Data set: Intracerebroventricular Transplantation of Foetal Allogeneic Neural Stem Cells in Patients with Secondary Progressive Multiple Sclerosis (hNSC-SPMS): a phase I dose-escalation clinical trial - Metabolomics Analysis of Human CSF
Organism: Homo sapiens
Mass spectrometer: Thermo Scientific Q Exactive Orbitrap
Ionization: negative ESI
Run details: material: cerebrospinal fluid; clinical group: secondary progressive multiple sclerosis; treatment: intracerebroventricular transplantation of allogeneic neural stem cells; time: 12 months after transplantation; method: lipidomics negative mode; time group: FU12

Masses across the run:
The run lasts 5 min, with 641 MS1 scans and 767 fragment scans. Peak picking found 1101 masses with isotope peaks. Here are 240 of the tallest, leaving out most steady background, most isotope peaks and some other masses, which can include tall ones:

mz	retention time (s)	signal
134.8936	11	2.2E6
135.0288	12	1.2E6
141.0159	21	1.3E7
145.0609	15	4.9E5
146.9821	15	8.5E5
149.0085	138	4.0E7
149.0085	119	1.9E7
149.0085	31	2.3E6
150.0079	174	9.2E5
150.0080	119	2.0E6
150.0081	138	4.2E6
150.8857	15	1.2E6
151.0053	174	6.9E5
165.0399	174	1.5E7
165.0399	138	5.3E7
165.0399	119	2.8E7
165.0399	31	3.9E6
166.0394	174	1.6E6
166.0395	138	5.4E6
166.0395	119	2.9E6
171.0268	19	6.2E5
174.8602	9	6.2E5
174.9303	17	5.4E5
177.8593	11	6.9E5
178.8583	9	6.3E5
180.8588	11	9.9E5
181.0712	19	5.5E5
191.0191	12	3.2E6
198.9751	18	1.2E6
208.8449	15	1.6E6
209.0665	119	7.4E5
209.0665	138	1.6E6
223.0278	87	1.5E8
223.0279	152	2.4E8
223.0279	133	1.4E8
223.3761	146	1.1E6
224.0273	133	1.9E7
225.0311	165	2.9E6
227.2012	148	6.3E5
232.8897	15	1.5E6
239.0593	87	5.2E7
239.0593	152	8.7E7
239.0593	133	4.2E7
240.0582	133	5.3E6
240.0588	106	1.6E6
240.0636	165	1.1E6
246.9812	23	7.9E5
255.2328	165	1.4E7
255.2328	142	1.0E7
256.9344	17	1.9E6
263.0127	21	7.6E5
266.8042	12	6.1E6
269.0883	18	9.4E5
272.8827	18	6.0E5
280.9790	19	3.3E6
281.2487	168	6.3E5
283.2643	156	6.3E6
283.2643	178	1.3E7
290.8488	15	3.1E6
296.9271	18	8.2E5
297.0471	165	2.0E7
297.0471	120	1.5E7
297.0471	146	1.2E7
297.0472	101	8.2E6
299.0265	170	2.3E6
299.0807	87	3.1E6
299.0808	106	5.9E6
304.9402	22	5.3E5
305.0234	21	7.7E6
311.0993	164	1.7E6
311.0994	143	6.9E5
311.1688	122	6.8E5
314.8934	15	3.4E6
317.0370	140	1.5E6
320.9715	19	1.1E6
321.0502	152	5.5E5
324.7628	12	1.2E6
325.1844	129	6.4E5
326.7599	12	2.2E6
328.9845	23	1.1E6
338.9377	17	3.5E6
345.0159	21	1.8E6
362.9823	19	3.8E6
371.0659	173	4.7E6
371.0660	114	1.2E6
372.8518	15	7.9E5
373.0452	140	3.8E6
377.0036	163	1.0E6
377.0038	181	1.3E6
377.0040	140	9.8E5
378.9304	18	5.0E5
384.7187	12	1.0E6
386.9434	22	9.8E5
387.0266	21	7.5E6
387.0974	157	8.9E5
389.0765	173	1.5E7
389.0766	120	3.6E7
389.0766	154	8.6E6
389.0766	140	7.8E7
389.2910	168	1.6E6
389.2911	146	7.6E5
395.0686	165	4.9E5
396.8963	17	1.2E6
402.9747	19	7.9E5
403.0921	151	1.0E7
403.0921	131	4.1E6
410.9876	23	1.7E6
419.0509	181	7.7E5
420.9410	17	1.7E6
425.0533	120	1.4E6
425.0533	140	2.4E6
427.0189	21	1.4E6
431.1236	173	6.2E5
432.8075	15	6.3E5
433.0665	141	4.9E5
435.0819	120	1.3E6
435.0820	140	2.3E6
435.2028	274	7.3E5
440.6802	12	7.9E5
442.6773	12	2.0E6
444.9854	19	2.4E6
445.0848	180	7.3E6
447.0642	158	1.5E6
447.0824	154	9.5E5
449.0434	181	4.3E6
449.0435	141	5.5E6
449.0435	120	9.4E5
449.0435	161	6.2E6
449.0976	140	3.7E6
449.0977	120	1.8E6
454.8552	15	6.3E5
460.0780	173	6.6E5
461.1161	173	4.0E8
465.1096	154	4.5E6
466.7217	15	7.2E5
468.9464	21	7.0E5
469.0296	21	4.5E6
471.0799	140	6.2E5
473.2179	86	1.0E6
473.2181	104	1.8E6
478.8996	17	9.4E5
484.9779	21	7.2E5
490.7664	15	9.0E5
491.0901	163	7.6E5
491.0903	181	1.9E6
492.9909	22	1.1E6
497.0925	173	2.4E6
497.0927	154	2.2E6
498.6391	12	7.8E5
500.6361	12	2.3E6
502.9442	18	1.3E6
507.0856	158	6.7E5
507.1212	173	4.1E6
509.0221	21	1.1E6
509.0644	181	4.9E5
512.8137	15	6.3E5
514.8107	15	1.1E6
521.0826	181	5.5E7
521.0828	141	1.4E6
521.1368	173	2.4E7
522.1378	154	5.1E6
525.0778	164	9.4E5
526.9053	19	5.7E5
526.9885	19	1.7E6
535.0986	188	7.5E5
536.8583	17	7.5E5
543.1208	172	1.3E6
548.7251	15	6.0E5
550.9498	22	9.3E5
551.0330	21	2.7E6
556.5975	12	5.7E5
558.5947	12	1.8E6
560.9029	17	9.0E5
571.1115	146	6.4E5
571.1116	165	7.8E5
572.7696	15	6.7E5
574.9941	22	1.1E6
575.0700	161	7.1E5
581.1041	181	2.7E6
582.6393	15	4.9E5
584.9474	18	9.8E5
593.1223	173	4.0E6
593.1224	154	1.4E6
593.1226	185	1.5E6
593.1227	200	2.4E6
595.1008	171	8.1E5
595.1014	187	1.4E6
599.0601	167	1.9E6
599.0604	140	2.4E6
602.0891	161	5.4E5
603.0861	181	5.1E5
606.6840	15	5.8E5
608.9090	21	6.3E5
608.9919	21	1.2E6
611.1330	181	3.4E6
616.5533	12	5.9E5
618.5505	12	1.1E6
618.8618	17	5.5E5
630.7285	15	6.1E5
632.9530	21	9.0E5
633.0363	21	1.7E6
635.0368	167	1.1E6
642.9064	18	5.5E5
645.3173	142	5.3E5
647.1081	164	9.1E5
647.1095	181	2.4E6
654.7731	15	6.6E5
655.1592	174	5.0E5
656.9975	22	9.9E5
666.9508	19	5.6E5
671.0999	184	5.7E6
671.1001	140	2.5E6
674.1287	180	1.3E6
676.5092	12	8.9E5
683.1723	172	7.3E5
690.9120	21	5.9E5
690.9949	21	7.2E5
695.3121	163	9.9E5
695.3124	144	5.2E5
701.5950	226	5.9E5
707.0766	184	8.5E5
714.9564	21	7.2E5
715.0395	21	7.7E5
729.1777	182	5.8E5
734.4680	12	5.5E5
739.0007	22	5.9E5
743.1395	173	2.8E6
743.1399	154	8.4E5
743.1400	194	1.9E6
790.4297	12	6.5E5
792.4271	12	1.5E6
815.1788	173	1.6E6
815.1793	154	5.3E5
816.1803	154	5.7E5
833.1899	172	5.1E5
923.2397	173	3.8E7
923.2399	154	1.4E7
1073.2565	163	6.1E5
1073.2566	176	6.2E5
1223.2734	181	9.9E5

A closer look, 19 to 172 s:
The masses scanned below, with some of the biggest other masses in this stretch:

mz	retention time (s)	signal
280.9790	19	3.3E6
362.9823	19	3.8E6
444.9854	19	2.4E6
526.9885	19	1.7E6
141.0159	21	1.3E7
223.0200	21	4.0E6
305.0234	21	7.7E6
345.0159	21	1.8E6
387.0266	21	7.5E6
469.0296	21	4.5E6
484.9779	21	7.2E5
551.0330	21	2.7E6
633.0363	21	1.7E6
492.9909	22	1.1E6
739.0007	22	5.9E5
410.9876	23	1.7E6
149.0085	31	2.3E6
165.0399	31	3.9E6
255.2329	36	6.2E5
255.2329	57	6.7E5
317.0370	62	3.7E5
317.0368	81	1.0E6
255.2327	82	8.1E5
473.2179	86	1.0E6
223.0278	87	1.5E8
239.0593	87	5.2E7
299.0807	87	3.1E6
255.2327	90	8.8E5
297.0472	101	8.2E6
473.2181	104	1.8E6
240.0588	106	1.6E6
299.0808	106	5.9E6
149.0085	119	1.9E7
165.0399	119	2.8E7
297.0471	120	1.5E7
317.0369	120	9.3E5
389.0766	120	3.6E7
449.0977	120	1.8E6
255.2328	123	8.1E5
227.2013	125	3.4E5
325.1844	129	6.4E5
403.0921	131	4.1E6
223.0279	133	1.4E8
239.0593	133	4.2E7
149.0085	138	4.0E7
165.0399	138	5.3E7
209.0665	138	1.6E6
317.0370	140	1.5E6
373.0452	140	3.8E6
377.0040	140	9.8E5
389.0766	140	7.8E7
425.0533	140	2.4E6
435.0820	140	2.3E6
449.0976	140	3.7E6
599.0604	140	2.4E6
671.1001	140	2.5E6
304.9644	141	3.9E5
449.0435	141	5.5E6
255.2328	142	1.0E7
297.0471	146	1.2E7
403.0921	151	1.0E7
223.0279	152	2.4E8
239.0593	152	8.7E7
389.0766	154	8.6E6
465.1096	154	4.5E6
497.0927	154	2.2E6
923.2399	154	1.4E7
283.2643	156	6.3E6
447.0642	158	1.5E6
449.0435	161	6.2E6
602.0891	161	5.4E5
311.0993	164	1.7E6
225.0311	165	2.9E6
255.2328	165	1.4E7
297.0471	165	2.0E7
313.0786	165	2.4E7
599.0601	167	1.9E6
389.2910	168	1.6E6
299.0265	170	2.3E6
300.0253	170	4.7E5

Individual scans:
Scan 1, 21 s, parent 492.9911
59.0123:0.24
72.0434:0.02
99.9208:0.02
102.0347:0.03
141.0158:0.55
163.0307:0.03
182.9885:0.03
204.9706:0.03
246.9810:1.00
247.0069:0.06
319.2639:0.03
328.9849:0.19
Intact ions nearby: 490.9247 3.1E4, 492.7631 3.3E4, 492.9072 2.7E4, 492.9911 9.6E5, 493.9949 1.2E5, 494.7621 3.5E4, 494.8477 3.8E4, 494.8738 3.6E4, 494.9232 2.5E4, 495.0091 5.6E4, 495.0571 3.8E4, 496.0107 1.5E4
Likely inorganic or metal-containing ion.

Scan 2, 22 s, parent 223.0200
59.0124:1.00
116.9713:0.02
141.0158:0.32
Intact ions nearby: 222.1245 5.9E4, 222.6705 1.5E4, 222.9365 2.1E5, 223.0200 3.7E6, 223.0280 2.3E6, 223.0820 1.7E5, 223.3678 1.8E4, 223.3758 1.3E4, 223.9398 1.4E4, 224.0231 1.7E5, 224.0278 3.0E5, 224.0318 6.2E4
Likely salt cluster ion: C6H9O6Na2-.

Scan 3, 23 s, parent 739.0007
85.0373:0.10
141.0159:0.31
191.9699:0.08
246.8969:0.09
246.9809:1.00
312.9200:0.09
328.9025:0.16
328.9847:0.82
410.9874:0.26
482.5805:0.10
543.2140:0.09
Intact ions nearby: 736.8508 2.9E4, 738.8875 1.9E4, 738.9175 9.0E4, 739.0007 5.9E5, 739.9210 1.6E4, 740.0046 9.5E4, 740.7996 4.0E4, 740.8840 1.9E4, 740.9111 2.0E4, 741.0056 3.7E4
Likely salt cluster ion: C14H23N2O21Na8-. A better scan would help confirm this.

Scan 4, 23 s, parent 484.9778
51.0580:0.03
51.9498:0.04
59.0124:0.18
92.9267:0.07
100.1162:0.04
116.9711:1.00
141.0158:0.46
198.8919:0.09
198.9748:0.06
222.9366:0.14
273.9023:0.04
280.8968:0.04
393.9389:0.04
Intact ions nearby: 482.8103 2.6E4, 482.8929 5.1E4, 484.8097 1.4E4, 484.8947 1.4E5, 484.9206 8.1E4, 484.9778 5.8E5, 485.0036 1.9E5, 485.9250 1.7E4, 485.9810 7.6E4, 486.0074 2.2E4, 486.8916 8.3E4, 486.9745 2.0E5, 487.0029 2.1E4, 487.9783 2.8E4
Likely inorganic or metal-containing ion.

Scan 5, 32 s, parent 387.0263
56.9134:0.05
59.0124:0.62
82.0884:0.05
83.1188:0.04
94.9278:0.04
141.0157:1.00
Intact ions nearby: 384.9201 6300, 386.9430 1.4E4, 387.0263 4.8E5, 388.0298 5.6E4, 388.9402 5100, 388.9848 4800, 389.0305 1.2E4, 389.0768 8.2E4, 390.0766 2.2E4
Likely salt cluster ion: C10H15O10Na4-. A better scan would help confirm this.

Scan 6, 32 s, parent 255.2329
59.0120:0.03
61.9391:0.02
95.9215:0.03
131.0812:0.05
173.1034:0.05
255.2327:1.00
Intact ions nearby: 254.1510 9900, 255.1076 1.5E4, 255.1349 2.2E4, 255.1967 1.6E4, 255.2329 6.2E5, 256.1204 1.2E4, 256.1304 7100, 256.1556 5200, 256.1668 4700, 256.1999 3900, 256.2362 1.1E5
Tentative composition C16H31O2-.

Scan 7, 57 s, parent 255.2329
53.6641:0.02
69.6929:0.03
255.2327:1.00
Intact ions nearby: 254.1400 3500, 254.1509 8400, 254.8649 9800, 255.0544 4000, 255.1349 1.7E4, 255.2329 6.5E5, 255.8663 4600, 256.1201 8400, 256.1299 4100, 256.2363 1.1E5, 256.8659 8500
Tentative composition C16H31O2-. A better scan would help confirm this.

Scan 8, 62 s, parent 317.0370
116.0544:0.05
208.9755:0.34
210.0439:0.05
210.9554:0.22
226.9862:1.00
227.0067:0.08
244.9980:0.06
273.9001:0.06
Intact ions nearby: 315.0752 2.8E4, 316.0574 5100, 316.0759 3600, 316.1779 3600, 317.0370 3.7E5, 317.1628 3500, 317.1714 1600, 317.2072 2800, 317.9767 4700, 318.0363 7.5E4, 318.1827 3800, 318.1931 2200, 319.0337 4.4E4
Likely inorganic or metal-containing ion.

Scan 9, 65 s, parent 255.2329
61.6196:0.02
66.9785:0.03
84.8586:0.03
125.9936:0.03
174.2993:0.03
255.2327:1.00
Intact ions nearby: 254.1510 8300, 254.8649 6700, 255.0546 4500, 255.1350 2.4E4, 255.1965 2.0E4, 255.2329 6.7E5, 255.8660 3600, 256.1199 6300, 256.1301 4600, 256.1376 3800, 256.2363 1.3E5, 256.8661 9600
Tentative composition C16H31O2-. A better scan would help confirm this.

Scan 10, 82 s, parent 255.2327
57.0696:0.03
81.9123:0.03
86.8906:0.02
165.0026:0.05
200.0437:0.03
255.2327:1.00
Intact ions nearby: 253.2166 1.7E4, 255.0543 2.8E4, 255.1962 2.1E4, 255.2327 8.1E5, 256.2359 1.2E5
Tentative composition C16H31O2-.

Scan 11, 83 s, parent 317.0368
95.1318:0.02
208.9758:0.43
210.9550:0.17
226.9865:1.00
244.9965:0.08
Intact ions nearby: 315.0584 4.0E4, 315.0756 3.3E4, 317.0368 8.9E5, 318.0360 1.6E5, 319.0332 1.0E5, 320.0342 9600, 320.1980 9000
Likely inorganic or metal-containing ion.

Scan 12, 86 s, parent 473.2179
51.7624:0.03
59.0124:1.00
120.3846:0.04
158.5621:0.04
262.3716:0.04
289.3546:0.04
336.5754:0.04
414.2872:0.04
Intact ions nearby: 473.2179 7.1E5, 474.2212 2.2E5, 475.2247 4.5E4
Tentative composition C26H33O8-. A better scan would help confirm this.

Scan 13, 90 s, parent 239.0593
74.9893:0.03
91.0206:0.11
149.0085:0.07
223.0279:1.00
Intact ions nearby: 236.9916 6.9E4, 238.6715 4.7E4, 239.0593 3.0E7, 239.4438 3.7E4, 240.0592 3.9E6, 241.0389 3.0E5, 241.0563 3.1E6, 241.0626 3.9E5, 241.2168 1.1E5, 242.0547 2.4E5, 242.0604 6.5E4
Tentative formulas, best first: C11H12ClN2O2- 0.68. Top candidate: [M-H]- of C11H13ClN2O2.

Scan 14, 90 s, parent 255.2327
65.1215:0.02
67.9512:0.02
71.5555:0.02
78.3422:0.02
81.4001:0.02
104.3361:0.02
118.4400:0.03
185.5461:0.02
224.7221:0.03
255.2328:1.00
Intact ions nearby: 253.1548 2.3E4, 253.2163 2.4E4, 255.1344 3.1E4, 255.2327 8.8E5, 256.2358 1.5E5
Tentative composition C16H31O2-. A better scan would help confirm this.

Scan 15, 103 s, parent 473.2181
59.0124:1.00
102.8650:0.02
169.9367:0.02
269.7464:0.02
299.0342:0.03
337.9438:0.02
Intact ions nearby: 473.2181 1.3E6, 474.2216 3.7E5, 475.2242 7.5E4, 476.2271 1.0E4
Tentative composition C26H33O8-. A better scan would help confirm this.

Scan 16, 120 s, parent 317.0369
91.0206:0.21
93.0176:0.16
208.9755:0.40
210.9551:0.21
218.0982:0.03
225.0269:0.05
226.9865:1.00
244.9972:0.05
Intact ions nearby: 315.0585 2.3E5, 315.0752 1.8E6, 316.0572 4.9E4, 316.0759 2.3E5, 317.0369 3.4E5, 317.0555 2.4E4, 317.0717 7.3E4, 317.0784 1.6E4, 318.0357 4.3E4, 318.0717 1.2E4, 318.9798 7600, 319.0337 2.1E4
Likely inorganic or metal-containing ion.

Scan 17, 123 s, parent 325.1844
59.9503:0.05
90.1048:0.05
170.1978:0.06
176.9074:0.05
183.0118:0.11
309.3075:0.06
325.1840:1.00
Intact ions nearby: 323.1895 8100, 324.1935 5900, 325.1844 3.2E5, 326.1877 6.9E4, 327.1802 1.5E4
Ion formula C18H29O3S-; adduct and structure open. A better scan would help confirm this.

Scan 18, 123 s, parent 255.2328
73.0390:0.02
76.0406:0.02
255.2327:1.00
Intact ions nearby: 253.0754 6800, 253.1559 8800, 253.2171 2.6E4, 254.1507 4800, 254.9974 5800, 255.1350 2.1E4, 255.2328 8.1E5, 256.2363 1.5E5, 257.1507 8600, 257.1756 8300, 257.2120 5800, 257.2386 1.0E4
Tentative composition C16H31O2-. A better scan would help confirm this.

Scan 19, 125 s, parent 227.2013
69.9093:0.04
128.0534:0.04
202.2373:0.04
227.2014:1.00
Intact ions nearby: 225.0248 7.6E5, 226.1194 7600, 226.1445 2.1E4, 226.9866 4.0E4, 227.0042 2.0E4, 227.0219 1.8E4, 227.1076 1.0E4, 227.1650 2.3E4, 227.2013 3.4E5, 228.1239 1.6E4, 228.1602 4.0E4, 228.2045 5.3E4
Tentative composition C14H27O2-.

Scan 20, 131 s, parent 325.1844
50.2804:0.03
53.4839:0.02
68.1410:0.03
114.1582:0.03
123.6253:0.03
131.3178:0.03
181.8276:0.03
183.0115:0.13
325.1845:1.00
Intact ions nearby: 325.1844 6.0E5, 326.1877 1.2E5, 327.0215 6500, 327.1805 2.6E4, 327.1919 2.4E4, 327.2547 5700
Ion formula C18H29O3S-; adduct and structure open. A better scan would help confirm this.

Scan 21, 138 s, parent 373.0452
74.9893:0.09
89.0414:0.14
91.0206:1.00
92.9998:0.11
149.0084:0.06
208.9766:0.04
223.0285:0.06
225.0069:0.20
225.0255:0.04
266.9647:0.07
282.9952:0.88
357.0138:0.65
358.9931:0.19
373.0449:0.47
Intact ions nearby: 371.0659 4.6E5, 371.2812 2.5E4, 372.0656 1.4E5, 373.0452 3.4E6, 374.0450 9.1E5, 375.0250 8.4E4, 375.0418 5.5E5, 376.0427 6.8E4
Tentative formulas, best first: C12H13N4O8S- 0.20.

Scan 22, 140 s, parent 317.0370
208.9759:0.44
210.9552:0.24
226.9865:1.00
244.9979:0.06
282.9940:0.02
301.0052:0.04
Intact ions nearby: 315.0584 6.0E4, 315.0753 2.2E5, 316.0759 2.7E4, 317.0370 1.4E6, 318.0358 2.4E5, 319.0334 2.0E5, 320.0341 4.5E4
Likely inorganic or metal-containing ion.

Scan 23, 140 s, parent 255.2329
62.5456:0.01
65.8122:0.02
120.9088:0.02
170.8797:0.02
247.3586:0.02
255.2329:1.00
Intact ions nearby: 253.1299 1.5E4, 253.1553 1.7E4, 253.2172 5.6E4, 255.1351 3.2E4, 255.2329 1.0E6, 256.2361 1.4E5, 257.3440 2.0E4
Tentative composition C16H31O2-. A better scan would help confirm this.

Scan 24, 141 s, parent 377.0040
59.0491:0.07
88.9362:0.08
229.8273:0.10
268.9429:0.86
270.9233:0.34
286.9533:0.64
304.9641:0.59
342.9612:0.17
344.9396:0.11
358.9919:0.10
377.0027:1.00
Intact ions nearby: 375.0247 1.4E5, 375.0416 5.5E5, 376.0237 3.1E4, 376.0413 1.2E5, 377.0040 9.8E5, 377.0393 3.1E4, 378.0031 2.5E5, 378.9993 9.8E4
Likely inorganic or metal-containing ion.

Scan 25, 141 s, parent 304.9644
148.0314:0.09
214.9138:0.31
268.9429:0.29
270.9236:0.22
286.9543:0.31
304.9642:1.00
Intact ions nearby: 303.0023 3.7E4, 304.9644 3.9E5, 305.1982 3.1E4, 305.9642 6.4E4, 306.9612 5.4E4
Likely inorganic or metal-containing ion.

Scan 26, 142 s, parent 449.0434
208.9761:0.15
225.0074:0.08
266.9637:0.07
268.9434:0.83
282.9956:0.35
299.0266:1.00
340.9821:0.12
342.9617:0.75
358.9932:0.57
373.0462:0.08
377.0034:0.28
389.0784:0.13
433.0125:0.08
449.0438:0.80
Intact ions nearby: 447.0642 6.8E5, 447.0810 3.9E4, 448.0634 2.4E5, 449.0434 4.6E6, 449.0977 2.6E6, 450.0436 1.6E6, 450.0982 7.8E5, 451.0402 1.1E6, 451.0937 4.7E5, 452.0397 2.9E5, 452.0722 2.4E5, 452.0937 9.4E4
Tentative formulas, best first: C14H17N4O9S2- 0.11.

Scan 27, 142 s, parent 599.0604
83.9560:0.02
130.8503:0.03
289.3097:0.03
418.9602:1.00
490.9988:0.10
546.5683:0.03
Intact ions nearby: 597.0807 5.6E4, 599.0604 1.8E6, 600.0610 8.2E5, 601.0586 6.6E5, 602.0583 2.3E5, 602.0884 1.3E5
Likely inorganic or metal-containing ion.

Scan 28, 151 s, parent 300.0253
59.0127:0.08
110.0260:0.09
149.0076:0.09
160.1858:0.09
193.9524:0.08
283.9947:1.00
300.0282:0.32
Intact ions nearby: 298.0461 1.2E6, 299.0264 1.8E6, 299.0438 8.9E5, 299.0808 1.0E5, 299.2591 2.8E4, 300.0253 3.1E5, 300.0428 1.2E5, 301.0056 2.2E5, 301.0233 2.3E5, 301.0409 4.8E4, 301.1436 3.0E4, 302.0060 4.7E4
Tentative composition C16H11ClNOS-.
Chance of each structure for C16H12ClNOS [M-H]-: CC1=C(C(=O)c2ccccc2)Sc2cc(Cl)ccc2N1: 0.11 | (7-chloro-1H-indol-3-yl)-(2-methylsulfanylphenyl)methanone, CSc1ccccc1C(=O)c1c[nH]c2c(Cl)cccc12: 0.05 | (4-chloro-1H-indol-3-yl)-(2-methylsulfanylphenyl)methanone, CSc1ccccc1C(=O)c1c[nH]c2cccc(Cl)c12: 0.04 | (6-chloro-1H-indol-3-yl)-(2-methylsulfanylphenyl)methanone, CSc1ccccc1C(=O)c1c[nH]c2cc(Cl)ccc12: 0.04 | other: 0.76
Peaks: 149.0076 C8H5OS- | 283.9947 C15H7ClNOS- | 300.0282 C16H11ClNOS- (precursor)

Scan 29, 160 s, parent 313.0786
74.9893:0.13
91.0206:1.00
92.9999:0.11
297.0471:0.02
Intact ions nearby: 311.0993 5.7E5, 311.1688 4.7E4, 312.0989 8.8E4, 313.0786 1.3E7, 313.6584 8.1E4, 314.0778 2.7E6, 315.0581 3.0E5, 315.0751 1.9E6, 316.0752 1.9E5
Tentative formulas, best first: C14H18ClN2O2S- 0.13.

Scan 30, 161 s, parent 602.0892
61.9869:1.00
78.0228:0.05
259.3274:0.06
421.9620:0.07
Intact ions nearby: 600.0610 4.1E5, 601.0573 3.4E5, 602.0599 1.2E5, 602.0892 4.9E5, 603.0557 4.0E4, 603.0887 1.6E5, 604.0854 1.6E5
Likely inorganic or metal-containing ion.

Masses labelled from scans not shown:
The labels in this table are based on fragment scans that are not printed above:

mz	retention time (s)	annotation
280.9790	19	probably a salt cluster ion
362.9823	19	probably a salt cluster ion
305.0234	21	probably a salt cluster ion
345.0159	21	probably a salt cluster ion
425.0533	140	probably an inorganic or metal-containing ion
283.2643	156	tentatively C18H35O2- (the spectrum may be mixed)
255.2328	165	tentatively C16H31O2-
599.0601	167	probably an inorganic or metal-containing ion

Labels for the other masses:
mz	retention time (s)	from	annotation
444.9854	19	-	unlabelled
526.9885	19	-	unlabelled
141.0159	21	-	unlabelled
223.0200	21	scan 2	probably a salt cluster ion
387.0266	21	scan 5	probably a salt cluster ion
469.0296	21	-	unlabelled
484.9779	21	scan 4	probably an inorganic or metal-containing ion
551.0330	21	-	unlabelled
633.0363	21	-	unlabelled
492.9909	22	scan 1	probably an inorganic or metal-containing ion
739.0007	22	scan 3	probably a salt cluster ion
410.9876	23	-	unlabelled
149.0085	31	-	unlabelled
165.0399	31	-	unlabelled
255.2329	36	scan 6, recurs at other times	tentatively C16H31O2- (perhaps background, or a peak's tail)
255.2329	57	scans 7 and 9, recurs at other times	tentatively C16H31O2- (perhaps background, or a peak's tail)
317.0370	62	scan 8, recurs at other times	probably an inorganic or metal-containing ion (perhaps background, or a peak's tail)
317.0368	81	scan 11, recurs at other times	probably an inorganic or metal-containing ion (perhaps background, or a peak's tail)
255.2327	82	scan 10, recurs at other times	tentatively C16H31O2- (perhaps background, or a peak's tail)
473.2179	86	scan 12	tentatively C26H33O8-
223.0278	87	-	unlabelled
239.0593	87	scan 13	unlabelled
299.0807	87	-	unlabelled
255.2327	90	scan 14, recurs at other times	tentatively C16H31O2- (perhaps background, or a peak's tail)
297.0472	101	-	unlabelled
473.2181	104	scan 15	tentatively C26H33O8-
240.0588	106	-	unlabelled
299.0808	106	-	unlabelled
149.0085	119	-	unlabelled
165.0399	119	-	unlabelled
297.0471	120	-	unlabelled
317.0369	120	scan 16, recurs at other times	probably an inorganic or metal-containing ion (perhaps background, or a peak's tail)
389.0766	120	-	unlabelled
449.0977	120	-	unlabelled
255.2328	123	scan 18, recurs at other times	tentatively C16H31O2- (perhaps background, or a peak's tail)
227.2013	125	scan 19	tentatively C14H27O2-
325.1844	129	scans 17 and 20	probably C18H29O3S-
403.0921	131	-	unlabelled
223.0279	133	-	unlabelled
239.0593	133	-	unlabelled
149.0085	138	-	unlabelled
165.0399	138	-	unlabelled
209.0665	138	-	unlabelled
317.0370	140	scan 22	probably an inorganic or metal-containing ion
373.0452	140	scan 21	unlabelled
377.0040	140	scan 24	probably an inorganic or metal-containing ion
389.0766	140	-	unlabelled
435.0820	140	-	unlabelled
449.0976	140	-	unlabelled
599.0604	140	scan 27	probably an inorganic or metal-containing ion
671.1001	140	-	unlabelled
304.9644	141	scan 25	probably an inorganic or metal-containing ion
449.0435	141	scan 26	unlabelled
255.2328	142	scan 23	tentatively C16H31O2-
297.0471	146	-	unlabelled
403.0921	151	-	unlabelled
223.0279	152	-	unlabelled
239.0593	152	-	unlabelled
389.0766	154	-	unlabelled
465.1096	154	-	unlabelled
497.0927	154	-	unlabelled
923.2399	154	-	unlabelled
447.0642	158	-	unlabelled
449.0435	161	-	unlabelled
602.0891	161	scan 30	probably an inorganic or metal-containing ion
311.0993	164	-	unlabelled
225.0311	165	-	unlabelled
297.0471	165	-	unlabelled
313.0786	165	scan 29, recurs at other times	unlabelled (perhaps background, or a peak's tail)
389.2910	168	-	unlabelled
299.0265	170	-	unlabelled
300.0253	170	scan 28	tentatively C16H11ClNOS-